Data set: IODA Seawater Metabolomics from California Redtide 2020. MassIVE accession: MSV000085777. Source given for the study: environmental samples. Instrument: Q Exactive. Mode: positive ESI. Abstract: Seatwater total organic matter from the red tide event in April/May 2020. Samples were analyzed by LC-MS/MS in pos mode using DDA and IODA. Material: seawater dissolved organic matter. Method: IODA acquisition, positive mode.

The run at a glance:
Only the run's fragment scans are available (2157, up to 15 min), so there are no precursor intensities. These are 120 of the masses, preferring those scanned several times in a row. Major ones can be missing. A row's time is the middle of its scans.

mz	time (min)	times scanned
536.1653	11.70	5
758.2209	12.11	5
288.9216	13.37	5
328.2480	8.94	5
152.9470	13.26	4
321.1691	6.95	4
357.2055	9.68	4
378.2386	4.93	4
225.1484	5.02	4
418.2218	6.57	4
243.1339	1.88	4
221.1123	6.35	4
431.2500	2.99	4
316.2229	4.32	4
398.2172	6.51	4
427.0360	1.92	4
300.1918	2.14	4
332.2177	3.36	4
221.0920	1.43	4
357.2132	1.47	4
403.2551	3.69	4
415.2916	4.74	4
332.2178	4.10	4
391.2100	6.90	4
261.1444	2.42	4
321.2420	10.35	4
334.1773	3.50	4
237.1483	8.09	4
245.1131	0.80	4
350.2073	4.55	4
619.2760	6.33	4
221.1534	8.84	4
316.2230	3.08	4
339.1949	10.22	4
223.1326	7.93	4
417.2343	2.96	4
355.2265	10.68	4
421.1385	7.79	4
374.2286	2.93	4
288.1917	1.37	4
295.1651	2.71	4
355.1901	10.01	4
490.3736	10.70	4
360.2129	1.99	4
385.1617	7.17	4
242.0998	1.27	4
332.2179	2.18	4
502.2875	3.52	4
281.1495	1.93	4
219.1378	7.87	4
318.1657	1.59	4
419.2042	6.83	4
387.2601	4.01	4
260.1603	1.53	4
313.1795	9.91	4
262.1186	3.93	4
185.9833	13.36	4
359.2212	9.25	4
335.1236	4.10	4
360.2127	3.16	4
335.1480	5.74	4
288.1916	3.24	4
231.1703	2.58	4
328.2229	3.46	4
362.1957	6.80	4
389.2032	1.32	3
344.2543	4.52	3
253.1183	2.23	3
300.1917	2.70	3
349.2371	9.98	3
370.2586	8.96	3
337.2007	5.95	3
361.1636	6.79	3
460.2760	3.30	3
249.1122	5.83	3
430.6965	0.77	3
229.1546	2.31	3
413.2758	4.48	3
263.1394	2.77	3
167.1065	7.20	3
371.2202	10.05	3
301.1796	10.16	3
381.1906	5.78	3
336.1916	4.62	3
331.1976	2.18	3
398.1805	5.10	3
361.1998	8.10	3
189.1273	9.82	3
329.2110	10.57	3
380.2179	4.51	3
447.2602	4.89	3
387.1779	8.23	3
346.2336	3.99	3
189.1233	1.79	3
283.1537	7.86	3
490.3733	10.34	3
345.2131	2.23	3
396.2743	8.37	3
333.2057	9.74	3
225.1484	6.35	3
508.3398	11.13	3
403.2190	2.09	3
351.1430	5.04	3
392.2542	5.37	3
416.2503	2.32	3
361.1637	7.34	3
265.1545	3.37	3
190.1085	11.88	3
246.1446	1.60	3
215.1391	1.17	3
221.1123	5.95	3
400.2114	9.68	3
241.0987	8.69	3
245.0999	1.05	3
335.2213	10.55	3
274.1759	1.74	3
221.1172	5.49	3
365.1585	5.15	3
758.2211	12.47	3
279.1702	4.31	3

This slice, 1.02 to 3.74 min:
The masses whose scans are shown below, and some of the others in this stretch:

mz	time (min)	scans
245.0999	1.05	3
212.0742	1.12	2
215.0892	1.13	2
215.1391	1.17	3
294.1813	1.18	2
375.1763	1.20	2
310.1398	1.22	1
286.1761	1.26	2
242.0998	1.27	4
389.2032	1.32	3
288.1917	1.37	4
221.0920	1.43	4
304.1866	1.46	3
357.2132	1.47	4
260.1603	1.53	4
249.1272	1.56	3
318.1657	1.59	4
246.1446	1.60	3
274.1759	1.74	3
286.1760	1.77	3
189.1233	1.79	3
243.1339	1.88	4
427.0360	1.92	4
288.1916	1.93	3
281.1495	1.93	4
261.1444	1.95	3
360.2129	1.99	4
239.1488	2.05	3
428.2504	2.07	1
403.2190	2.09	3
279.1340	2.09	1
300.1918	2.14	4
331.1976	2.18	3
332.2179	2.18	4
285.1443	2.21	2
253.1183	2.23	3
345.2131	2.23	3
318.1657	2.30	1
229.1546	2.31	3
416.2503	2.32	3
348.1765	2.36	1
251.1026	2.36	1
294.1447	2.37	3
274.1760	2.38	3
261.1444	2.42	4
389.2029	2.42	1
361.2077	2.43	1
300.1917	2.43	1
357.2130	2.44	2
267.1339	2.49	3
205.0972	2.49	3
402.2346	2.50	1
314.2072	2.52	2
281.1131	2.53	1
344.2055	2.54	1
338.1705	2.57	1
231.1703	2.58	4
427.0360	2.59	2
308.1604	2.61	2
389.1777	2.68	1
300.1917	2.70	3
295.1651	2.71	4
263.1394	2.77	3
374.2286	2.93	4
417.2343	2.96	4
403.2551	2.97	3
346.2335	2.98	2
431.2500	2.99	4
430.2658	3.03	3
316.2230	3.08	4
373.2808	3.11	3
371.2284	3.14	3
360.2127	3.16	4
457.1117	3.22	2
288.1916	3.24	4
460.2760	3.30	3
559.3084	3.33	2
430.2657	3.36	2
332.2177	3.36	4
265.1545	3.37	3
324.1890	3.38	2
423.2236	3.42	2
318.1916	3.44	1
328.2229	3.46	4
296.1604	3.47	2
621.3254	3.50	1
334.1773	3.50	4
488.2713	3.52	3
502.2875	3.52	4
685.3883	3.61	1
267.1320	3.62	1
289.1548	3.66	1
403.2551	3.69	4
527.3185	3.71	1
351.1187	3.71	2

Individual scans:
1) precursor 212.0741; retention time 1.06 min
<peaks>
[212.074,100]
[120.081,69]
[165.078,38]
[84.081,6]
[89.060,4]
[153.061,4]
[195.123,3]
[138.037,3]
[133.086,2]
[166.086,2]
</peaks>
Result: Ranked ion formulas (unconfirmed): C10H14NO2S+, score 0.78. Top candidate: [M+H]+ of C10H13NO2S. Assuming C10H14NO2S+: fragment formulas: 138.037 C7H8NS+, 120.081 C8H10N+, 84.081 C5H10N+. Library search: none.

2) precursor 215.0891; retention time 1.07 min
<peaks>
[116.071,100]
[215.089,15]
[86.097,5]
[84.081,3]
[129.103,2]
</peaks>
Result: Formula: undetermined. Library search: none.

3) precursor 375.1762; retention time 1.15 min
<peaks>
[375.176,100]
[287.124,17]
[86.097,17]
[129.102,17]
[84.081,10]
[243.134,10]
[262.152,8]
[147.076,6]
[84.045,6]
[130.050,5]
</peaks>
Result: Ion formula probably C16H27N2O8+. Confidence 0.61.
Peaks: 375.176 C16H27N2O8+ precursor; 287.124 C12H19N2O6+ (C4H8O2 lost); 243.134 C11H19N2O4+ (C5H8O4 lost); 147.076 C5H11N2O3+; 130.050 C5H8NO3+; 129.102 C6H13N2O+; 86.097 C5H12N+; 84.081 C5H10N+; 84.045 C4H6NO+

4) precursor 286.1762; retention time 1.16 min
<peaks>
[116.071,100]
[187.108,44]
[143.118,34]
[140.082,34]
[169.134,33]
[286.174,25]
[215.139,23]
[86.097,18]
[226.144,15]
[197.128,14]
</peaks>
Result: C13H24N3O4+; most likely C13H23N3O4 as [M+H]+. No structure assigned. Confidence 0.80. Likely class: Carboxylic acids and derivatives.
Peaks: 286.174 C13H24N3O4+ precursor; 226.144 C12H20NO3+ (CH4N2O lost); 215.139 C10H19N2O3+ (C3H5NO lost); 197.128 C10H17N2O2+ (C3H7NO2 lost); 187.108 C8H15N2O3+ (C5H9NO lost); 169.134 C9H17N2O+ (C4H7NO3 lost); 143.118 C7H15N2O+ (C6H9NO3 lost); 140.082 C6H10N3O+ (C7H14O3 lost); 116.071 C5H10NO2+ (C8H14N2O2 lost); 86.097 C5H12N+
Candidates for C13H23N3O4 [M+H]+, with the chance of each: CC(C)CC(N)C(=O)NCC(=O)N1CCCC1C(=O)O (0.20); Ile-Gly-Pro, CCC(C)C(N)C(=O)NCC(=O)N1CCCC1C(=O)O (0.10); Gly-Leu-Pro, CC(C)CC(NC(=O)CN)C(=O)N1CCCC1C(=O)O (0.06); Val-Ala-Pro, CC(NC(=O)C(N)C(C)C)C(=O)N1CCCC1C(=O)O (0.05); Ala-Val-Pro, CC(N)C(=O)NC(C(=O)N1CCCC1C(=O)O)C(C)C (0.04); something else (0.55)

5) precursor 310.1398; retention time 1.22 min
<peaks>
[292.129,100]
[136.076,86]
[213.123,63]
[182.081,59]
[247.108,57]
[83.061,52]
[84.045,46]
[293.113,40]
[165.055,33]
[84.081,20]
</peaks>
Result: [M+H]+ of C14H19N3O5; a weak lead is Gln-Tyr, NC(=O)CCC(N)C(=O)NC(Cc1ccc(O)cc1)C(=O)O or something close to it. Confidence 0.54. Likely class: Carboxylic acids and derivatives.
Peaks: 293.113 C14H17N2O5+ (NH3 lost); 292.129 C14H18N3O4+ (H2O lost); 247.108 C13H15N2O3+ (CH5NO2 lost); 213.123 C10H17N2O3+ (C4H3NO2 lost); 182.081 C9H12NO3+ (C5H8N2O2 lost); 165.055 C9H9O3+ (C5H11N3O2 lost); 136.076 C8H10NO+ (C6H10N2O4 lost); 84.081 C5H10N+; 84.045 C4H6NO+; 83.061 C4H7N2+

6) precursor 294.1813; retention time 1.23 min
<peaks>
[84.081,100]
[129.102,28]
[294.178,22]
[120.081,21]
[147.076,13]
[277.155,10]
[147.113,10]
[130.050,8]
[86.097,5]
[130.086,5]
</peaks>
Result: [M+H]+ of C15H23N3O3; a weak lead is Lysylphenylalanine, NCCCCC(N)C(=O)NC(Cc1ccccc1)C(=O)O or something close to it. Confidence 0.57. Likely class: Carboxylic acids and derivatives.
Peaks: 277.155 C15H21N2O3+ (NH3 lost); 147.113 C6H15N2O2+ (C9H9NO lost); 147.076 C5H11N2O3+ (C10H13N lost); 130.086 C6H12NO2+ (C9H12N2O lost); 130.050 C5H8NO3+ (C10H16N2 lost); 129.102 C6H13N2O+ (C9H11NO2 lost); 120.081 C8H10N+ (C7H14N2O3 lost); 86.097 C5H12N+; 84.081 C5H10N+

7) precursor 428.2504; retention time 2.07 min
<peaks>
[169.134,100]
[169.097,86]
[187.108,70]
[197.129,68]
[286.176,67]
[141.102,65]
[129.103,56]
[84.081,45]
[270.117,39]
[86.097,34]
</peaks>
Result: The ion is C19H34N5O6+. Another ion of the same compound would help confirm this. Confidence 0.92.
Peaks: 286.176 C13H24N3O4+ (C6H10N2O2 lost); 197.129 C10H17N2O2+; 187.108 C8H15N2O3+; 169.134 C9H17N2O+; 169.097 C8H13N2O2+; 141.102 C7H13N2O+; 129.103 C6H13N2O+; 86.097 C5H12N+; 84.081 C5H10N+

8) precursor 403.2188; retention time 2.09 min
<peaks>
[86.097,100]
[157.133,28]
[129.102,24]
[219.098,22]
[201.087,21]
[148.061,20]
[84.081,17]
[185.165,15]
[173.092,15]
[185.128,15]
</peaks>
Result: C17H31N4O7+; most likely C17H30N4O7 as [M+H]+. No structure assigned. Confidence 0.96. Likely class: Polypeptides.
Peaks: 219.098 C8H15N2O5+ (C9H16N2O2 lost); 201.087 C8H13N2O4+; 185.165 C10H21N2O+; 185.128 C9H17N2O2+; 173.092 C7H13N2O3+; 157.133 C8H17N2O+; 148.061 C5H10NO4+; 129.102 C6H13N2O+; 86.097 C5H12N+; 84.081 C5H10N+

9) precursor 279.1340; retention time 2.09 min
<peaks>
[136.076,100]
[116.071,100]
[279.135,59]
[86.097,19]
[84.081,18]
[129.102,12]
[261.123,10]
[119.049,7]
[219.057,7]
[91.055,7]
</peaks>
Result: C14H19N2O4+; most likely C14H18N2O4 as [M+H]+. No structure assigned. Confidence 0.90. Likely class: Carboxylic acids and derivatives.
Peaks: 279.135 C14H19N2O4+ precursor; 261.123 C14H17N2O3+ (H2O lost); 136.076 C8H10NO+ (C6H9NO3 lost); 129.102 C6H13N2O+ (C8H6O3 lost); 119.049 C8H7O+ (C6H12N2O3 lost); 116.071 C5H10NO2+ (C9H9NO2 lost); 91.055 C7H7+ (C7H12N2O4 lost); 86.097 C5H12N+ (C9H7NO4 lost); 84.081 C5H10N+ (C9H9NO4 lost)

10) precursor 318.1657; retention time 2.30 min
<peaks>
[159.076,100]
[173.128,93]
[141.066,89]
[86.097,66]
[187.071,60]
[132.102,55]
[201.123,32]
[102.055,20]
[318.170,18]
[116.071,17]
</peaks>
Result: C13H24N3O6+; most likely C13H23N3O6 as [M+H]+. No structure assigned. Confidence 0.99.
Peaks: 318.170 C13H24N3O6+ precursor; 201.123 C9H17N2O3+ (C4H7NO3 lost); 187.071 C7H11N2O4+ (C6H13NO2 lost); 173.128 C8H17N2O2+ (C5H7NO4 lost); 159.076 C6H11N2O3+ (C7H13NO3 lost); 141.066 C6H9N2O2+ (C7H15NO4 lost); 132.102 C6H14NO2+ (C7H10N2O4 lost); 116.071 C5H10NO2+; 102.055 C4H8NO2+; 86.097 C5H12N+

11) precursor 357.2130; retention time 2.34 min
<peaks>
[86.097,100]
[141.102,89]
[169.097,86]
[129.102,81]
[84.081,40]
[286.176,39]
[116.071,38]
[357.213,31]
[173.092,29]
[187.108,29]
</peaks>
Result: C16H29N4O5+; most likely C16H28N4O5 as [M+H]+. No structure assigned. Confidence 0.90. Likely class: Polypeptides.
Peaks: 357.213 C16H29N4O5+ precursor; 286.176 C13H24N3O4+ (C3H5NO lost); 187.108 C8H15N2O3+ (C8H14N2O2 lost); 173.092 C7H13N2O3+ (C9H16N2O2 lost); 169.097 C8H13N2O2+ (C8H16N2O3 lost); 141.102 C7H13N2O+; 129.102 C6H13N2O+; 116.071 C5H10NO2+; 86.097 C5H12N+; 84.081 C5H10N+

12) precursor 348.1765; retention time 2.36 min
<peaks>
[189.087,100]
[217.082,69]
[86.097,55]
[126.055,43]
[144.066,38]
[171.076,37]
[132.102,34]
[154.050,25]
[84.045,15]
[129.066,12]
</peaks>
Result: C14H26N3O7+; most likely C14H25N3O7 as [M+H]+. No structure assigned. Confidence 0.98.
Peaks: 217.082 C8H13N2O5+ (C6H13NO2 lost); 189.087 C7H13N2O4+ (C7H13NO3 lost); 171.076 C7H11N2O3+ (C7H15NO4 lost); 154.050 C7H8NO3+ (C7H18N2O4 lost); 144.066 C6H10NO3+; 132.102 C6H14NO2+; 129.066 C5H9N2O2+; 126.055 C6H8NO2+; 86.097 C5H12N+; 84.045 C4H6NO+

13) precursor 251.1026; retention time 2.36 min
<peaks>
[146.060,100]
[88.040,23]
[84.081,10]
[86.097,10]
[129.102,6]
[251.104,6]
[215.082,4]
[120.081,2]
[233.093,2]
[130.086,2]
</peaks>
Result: Ion formula probably C12H15N2O4+. Confidence 0.84.
Peaks: 251.104 C12H15N2O4+ precursor; 215.082 C12H11N2O2+ (2 H2O lost); 146.060 C9H8NO+ (C3H7NO3 lost); 88.040 C3H6NO2+ (C9H9NO2 lost); 84.081 C5H10N+ (C7H5NO4 lost)

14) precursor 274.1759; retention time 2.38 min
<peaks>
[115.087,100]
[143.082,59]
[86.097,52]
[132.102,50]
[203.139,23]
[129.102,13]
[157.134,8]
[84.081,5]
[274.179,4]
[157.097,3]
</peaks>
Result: C12H24N3O4+; most likely C12H23N3O4 as [M+H]+. No structure assigned. Confidence 0.99.
Peaks: 274.179 C12H24N3O4+ precursor; 203.139 C9H19N2O3+ (C3H5NO lost); 157.134 C8H17N2O+ (C4H7NO3 lost); 143.082 C6H11N2O2+ (C6H13NO2 lost); 132.102 C6H14NO2+ (C6H10N2O2 lost); 129.102 C6H13N2O+ (C6H11NO3 lost); 115.087 C5H11N2O+ (C7H13NO3 lost); 86.097 C5H12N+ (C7H12N2O4 lost); 84.081 C5H10N+ (C7H14N2O4 lost)
Candidates for C12H23N3O4 [M+H]+, with the chance of each: Ala-Ala-Leu, CC(C)CC(NC(=O)C(C)NC(=O)C(C)N)C(=O)O (0.19); Ala-Ala-Ile, CCC(C)C(NC(=O)C(C)NC(=O)C(C)N)C(=O)O (0.14); something else (0.67)

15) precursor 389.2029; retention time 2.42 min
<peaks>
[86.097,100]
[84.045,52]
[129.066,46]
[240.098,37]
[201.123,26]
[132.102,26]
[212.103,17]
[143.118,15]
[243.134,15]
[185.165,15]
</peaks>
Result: C16H29N4O7+; most likely C16H28N4O7 as [M+H]+. No structure assigned. Confidence 0.95.
Peaks: 243.134 C11H19N2O4+ (C5H10N2O3 lost); 240.098 C10H14N3O4+ (C6H15NO3 lost); 212.103 C9H14N3O3+ (C7H15NO4 lost); 201.123 C9H17N2O3+ (C7H12N2O4 lost); 185.165 C10H21N2O+; 143.118 C7H15N2O+; 132.102 C6H14NO2+; 129.066 C5H9N2O2+; 86.097 C5H12N+; 84.045 C4H6NO+
Candidates for C16H28N4O7 [M+H]+, with the chance of each: Gln-Glu-Ile, CCC(C)C(NC(=O)C(CCC(=O)O)NC(=O)C(N)CCC(N)=O)C(=O)O (0.06); Glu-Gln-Ile, CCC(C)C(NC(=O)C(CCC(N)=O)NC(=O)C(N)CCC(=O)O)C(=O)O (0.04); something else (0.90)

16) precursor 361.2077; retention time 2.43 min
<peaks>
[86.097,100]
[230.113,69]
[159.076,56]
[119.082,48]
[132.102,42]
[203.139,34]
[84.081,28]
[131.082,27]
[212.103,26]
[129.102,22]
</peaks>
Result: C15H29N4O6+; most likely C15H28N4O6 as [M+H]+. No structure assigned. Confidence 0.99.
Peaks: 230.113 C9H16N3O4+ (C6H13NO2 lost); 212.103 C9H14N3O3+ (C6H15NO3 lost); 203.139 C9H19N2O3+ (C6H10N2O3 lost); 159.076 C6H11N2O3+; 132.102 C6H14NO2+; 131.082 C5H11N2O2+; 129.102 C6H13N2O+; 119.082 C4H11N2O2+; 86.097 C5H12N+; 84.081 C5H10N+

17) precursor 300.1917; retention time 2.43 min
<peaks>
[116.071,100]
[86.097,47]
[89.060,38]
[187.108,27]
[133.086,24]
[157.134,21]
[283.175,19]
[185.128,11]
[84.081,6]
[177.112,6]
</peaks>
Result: C14H26N3O4+; most likely C14H25N3O4 as [M+H]+. No structure assigned. Confidence 1.00.
Peaks: 187.108 C8H15N2O3+ (C6H11NO lost); 185.128 C9H17N2O2+ (C5H9NO2 lost); 157.134 C8H17N2O+ (C6H9NO3 lost); 116.071 C5H10NO2+ (C9H16N2O2 lost); 86.097 C5H12N+; 84.081 C5H10N+

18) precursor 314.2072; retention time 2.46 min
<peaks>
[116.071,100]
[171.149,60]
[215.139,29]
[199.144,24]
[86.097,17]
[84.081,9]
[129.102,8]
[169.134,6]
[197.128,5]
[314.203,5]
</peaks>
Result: C15H28N3O4+; most likely C15H27N3O4 as [M+H]+. No structure assigned. Confidence 0.98.
Peaks: 215.139 C10H19N2O3+ (C5H9NO lost); 199.144 C10H19N2O2+ (C5H9NO2 lost); 197.128 C10H17N2O2+ (C5H11NO2 lost); 171.149 C9H19N2O+ (C6H9NO3 lost); 169.134 C9H17N2O+ (C6H11NO3 lost); 129.102 C6H13N2O+ (C9H15NO3 lost); 116.071 C5H10NO2+ (C10H18N2O2 lost); 86.097 C5H12N+; 84.081 C5H10N+

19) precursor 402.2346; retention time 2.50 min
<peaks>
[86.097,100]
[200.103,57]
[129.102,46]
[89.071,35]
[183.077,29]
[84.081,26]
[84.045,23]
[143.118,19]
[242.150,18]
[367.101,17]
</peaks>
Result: C17H32N5O6+; most likely C17H31N5O6 as [M+H]+. No structure assigned. Confidence 0.93.
Peaks: 242.150 C11H20N3O3+ (C6H12N2O3 lost); 200.103 C8H14N3O3+; 183.077 C8H11N2O3+; 143.118 C7H15N2O+; 129.102 C6H13N2O+; 89.071 C3H9N2O+; 86.097 C5H12N+; 84.081 C5H10N+; 84.045 C4H6NO+

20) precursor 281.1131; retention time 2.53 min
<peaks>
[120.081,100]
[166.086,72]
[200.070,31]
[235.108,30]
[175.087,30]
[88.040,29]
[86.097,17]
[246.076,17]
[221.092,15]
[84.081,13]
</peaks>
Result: Neutral formula C13H16N2O5 ([M+H]+); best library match Asp-Phe, SMILES C(N)(CC(=O)O)C(=O)NC(Cc1ccccc1)C(=O)O. (Organic acids and derivatives > Carboxylic acids and derivatives).
Peaks: 246.076 C13H12NO4+ (H2O + NH3 lost); 235.108 C12H15N2O3+ (CH2O2 lost); 221.092 C11H13N2O3+ (C2H4O2 lost); 200.070 C12H10NO2+; 175.087 C10H11N2O+ (C3H6O4 lost); 166.086 C9H12NO2+ (C4H5NO3 lost); 120.081 C8H10N+ phenylalanine immonium; 88.040 C3H6NO2+ (C10H11NO3 lost)

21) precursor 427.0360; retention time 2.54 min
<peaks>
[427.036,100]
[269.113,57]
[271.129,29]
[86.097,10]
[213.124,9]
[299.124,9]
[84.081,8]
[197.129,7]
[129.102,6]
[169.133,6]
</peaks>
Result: By mass alone: 169.133 C9H17N2O+, 129.102 C6H13N2O+, 84.081 C5H10N+. Formula: undetermined. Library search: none.

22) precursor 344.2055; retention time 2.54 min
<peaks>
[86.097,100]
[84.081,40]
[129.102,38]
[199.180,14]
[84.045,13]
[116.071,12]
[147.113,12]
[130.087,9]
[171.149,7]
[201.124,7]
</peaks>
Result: By mass alone: 147.113 C6H15N2O2+, 130.087 C6H12NO2+, 129.102 C6H13N2O+, 116.071 C5H10NO2+, 86.097 C5H12N+, 84.081 C5H10N+, 84.045 C4H6NO+. Possible markers: 86.097 (leucine or isoleucine immonium), 84.081 (lysine or pipecolate immonium). Formula: undetermined. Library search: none.

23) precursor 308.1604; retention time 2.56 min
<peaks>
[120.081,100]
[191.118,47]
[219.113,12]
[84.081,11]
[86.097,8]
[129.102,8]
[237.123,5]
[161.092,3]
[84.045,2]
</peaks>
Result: C15H22N3O4+; most likely C15H21N3O4 as [M+H]+. No structure assigned. Confidence 1.00. Likely class: Polypeptides.
Peaks: 237.123 C12H17N2O3+ (C3H5NO lost); 219.113 C12H15N2O2+ (C3H7NO2 lost); 191.118 C11H15N2O+ (C4H7NO3 lost); 129.102 C6H13N2O+ (C9H9NO3 lost); 120.081 C8H10N+ (C7H12N2O4 lost); 86.097 C5H12N+; 84.081 C5H10N+
Candidates for C15H21N3O4 [M+H]+, with the chance of each: Phe-Ala-Ala, CC(NC(=O)C(C)NC(=O)C(N)Cc1ccccc1)C(=O)O (0.45); H-Ala-Phe-Ala-OH, CC(N)C(=O)NC(Cc1ccccc1)C(=O)NC(C)C(=O)O (0.04); something else (0.51)

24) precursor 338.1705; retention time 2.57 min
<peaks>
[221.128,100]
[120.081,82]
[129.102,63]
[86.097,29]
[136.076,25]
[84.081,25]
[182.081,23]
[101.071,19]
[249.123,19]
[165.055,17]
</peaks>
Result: C16H24N3O5+; most likely C16H23N3O5 as [M+H]+. No structure assigned. Confidence 1.00.
Peaks: 249.123 C13H17N2O3+ (C3H7NO2 lost); 221.128 C12H17N2O2+ (C4H7NO3 lost); 182.081 C9H12NO3+ (C7H12N2O2 lost); 165.055 C9H9O3+ (C7H15N3O2 lost); 136.076 C8H10NO+; 129.102 C6H13N2O+; 120.081 C8H10N+; 101.071 C4H9N2O+; 86.097 C5H12N+; 84.081 C5H10N+

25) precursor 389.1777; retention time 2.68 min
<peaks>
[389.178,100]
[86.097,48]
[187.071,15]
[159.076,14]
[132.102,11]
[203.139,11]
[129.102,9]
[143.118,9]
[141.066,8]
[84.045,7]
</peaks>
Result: By mass alone: 159.076 C6H11N2O3+, 143.118 C7H15N2O+, 141.066 C6H9N2O2+, 132.102 C6H14NO2+, 129.102 C6H13N2O+, 86.097 C5H12N+, 84.045 C4H6NO+. Possible markers: 86.097 (leucine or isoleucine immonium), 84.045 (glutamate or glutamine fragment). Formula: undetermined. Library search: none.

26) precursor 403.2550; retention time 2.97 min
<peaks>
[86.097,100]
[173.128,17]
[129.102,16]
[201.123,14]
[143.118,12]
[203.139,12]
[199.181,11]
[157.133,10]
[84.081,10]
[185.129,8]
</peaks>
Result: Ion formula probably C18H35N4O6+. Confidence 0.60.
Peaks: 203.139 C9H19N2O3+; 201.123 C9H17N2O3+; 199.181 C11H23N2O+; 185.129 C9H17N2O2+; 173.128 C8H17N2O2+; 157.133 C8H17N2O+; 143.118 C7H15N2O+; 129.102 C6H13N2O+; 86.097 C5H12N+; 84.081 C5H10N+

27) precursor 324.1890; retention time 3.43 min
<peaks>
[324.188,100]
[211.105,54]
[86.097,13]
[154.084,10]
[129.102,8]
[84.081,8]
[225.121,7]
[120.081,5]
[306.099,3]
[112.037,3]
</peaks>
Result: C14H27N3NaO4+; most likely C14H27N3O4 as [M+Na]+. No structure assigned. Confidence 0.84.
Peaks: 324.188 C14H27N3NaO4+ precursor; 225.121 C9H18N2NaO3+ (C5H9NO lost); 211.105 C8H16N2NaO3+ (C6H11NO lost); 154.084 C6H13NNaO2+ (C8H14N2O2 lost); 129.102 C6H13N2O+ (C8H14NNaO3 lost); 120.081 C8H10N+; 112.037 C3H7NNaO2+; 86.097 C5H12N+; 84.081 C5H10N+

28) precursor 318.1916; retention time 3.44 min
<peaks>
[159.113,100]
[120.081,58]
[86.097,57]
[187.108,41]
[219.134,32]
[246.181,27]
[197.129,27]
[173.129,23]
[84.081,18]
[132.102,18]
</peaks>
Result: Ion formula probably C15H28NO6+. This spectrum alone may not be enough to confirm it.

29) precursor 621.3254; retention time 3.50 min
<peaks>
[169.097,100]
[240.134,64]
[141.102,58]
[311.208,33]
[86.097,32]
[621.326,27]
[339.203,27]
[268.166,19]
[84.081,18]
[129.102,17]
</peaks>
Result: By mass alone: 169.097 C8H13N2O2+, 141.102 C7H13N2O+, 129.102 C6H13N2O+, 86.097 C5H12N+, 84.081 C5H10N+. Possible markers: 86.097 (leucine or isoleucine immonium), 84.081 (lysine or pipecolate immonium). Formula: undetermined. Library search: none.

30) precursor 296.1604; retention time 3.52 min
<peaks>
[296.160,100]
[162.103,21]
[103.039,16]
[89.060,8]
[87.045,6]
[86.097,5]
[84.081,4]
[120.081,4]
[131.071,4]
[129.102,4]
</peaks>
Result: Ranked ion formulas (unconfirmed): C14H22N3O4+, score 0.53. Top candidate: [M+H]+ of C14H21N3O4. Assuming C14H22N3O4+: fragments: 162.103 C9H12N3+, 131.071 C6H11O3+, 129.102 C6H13N2O+, 120.081 C8H10N+, 103.039 C4H7O3+, 87.045 C4H7O2+, 86.097 C5H12N+, 84.081 C5H10N+. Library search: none.

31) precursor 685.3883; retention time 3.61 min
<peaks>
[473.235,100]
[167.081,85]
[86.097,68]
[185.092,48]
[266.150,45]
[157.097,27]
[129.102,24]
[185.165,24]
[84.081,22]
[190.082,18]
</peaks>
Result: By mass alone: 167.081 C8H11N2O2+, 157.097 C7H13N2O2+, 129.102 C6H13N2O+, 86.097 C5H12N+, 84.081 C5H10N+. Possible markers: 86.097 (leucine or isoleucine immonium), 84.081 (lysine or pipecolate immonium). Formula: undetermined. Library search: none.

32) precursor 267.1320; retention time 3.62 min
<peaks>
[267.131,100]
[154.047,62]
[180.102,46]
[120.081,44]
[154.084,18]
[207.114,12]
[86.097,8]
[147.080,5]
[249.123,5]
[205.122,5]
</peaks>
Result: By mass alone: 86.097 C5H12N+. Formula: undetermined. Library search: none.

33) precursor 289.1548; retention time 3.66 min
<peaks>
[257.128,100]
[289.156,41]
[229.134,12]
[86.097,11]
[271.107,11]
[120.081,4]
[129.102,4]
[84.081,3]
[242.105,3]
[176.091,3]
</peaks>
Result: [M+H]+ of C16H20N2O3; best candidate, uncertain: COC(=O)c1ccc(C)cc1C1=NC(C)(C(C)C)C(=O)N1. Confidence 0.60.
Peaks: 289.156 C16H21N2O3+ precursor; 257.128 C15H17N2O2+ (CH4O lost); 229.134 C14H17N2O+ (C2H4O2 lost); 120.081 C8H10N+ (C8H11NO3 lost); 86.097 C5H12N+
Candidates for C16H20N2O3 [M+H]+, with the chance of each: COC(=O)c1ccc(C)cc1C1=NC(C)(C(C)C)C(=O)N1 (0.60); Imazamethabenz methyl (meta), COC(=O)c1cc(C)ccc1C1=NC(C)(C(C)C)C(=O)N1 (0.16); Rollipyrrole, C=CC1=C(C)C(=O)NC1(C=C1NC(=O)C(CC)=C1C)OC (0.06); CCC1=C(C)C(=O)NC1=Cc1[nH]c(C)c(C(=O)OC)c1C (0.04); something else (0.14)

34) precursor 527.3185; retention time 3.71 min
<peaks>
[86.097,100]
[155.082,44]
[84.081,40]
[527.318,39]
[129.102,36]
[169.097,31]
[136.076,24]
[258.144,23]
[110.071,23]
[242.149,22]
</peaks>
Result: Ion formula probably C24H43N6O7+. Another ion of the same compound would help confirm this. Confidence 0.74.
Peaks: 527.318 C24H43N6O7+ precursor; 258.144 C11H20N3O4+; 242.149 C11H20N3O3+; 169.097 C8H13N2O2+; 155.082 C7H11N2O2+; 136.076 C8H10NO+; 129.102 C6H13N2O+; 110.071 C5H8N3+; 86.097 C5H12N+; 84.081 C5H10N+

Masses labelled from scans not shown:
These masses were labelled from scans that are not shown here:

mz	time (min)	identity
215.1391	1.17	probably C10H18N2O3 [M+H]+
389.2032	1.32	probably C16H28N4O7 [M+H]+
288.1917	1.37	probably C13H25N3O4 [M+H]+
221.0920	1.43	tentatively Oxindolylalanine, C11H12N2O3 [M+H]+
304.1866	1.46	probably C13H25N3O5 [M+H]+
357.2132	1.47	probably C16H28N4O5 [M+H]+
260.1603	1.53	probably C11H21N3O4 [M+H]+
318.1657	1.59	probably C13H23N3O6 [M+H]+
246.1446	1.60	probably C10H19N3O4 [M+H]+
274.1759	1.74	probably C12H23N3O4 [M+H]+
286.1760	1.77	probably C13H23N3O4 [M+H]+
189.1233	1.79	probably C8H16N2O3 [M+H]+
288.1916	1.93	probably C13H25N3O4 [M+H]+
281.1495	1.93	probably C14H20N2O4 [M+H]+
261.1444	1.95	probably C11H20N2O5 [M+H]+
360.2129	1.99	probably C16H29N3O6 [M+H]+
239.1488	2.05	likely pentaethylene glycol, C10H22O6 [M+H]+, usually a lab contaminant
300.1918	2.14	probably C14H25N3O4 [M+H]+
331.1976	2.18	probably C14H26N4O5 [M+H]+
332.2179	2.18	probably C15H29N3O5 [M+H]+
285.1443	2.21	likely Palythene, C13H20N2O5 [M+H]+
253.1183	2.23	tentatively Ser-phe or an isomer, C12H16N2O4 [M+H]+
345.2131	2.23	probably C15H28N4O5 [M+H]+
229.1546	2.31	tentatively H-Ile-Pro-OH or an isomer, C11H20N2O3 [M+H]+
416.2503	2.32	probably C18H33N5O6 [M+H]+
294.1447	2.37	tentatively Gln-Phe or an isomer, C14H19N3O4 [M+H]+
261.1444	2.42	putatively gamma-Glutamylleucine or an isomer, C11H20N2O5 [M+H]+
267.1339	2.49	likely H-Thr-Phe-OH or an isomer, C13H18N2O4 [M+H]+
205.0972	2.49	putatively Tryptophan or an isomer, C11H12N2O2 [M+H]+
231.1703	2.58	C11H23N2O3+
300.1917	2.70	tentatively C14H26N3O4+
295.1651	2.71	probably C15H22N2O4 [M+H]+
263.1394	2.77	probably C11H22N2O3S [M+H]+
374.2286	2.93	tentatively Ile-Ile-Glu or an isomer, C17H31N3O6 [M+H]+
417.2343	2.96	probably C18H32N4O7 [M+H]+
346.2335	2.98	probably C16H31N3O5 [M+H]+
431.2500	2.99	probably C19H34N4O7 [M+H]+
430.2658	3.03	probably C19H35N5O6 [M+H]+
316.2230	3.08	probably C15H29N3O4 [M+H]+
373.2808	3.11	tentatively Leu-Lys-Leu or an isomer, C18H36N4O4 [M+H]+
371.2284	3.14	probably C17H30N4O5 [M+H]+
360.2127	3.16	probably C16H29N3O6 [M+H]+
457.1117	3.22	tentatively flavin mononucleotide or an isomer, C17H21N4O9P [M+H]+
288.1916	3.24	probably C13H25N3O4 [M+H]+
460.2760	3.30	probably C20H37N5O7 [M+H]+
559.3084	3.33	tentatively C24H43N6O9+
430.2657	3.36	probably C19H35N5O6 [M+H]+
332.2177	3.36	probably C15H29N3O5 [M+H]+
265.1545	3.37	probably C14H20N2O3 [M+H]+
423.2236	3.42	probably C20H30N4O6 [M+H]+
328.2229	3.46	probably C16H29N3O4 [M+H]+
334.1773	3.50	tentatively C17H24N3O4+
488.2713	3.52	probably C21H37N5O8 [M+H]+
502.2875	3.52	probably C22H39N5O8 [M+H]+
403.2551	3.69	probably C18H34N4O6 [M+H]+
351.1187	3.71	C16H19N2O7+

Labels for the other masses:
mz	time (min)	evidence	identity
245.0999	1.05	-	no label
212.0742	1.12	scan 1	no label
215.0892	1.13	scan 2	no label
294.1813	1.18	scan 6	tentatively Lysylphenylalanine or an isomer, C15H23N3O3 [M+H]+
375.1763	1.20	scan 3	tentatively C16H27N2O8+
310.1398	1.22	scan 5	tentatively Gln-Tyr or an isomer, C14H19N3O5 [M+H]+
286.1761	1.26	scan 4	probably C13H23N3O4 [M+H]+
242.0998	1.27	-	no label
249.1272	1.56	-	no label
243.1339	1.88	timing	probably [M+H-H2O]+ of the molecule that gives 261.1444 (C11H20N2O5)
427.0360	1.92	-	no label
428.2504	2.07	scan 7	probably C19H34N5O6+
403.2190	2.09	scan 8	probably C17H30N4O7 [M+H]+
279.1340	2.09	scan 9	probably C14H18N2O4 [M+H]+
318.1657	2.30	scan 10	probably C13H23N3O6 [M+H]+
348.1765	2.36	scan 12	probably C14H25N3O7 [M+H]+
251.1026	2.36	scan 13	tentatively C12H15N2O4+
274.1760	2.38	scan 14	probably C12H23N3O4 [M+H]+
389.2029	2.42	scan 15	probably C16H28N4O7 [M+H]+
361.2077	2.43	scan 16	probably C15H28N4O6 [M+H]+
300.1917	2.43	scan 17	probably C14H25N3O4 [M+H]+
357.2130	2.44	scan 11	probably C16H28N4O5 [M+H]+
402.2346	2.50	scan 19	probably C17H31N5O6 [M+H]+
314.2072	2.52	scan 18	probably C15H27N3O4 [M+H]+
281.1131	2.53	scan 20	putatively Asp-Phe, C13H16N2O5 [M+H]+
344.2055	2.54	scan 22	no label
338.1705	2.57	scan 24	probably C16H23N3O5 [M+H]+
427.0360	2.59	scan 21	no label
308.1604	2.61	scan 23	probably C15H21N3O4 [M+H]+
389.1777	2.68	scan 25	no label
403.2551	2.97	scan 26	tentatively C18H35N4O6+
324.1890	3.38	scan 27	probably C14H27N3O4 [M+Na]+
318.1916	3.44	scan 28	tentatively C15H28NO6+
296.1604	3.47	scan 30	no label
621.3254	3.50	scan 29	no label
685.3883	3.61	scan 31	no label
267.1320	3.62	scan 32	no label
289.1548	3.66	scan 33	tentatively COC(=O)c1ccc(C)cc1C1=NC(C)(C(C)C)C(=O)N1, C16H20N2O3 [M+H]+
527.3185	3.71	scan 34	tentatively C24H43N6O7+

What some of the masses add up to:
- At 1.95 min, 2 masses probably come from one molecule, C11H20N2O5: 261.1444 [M+H]+ and 243.1339 [M+H-H2O]+.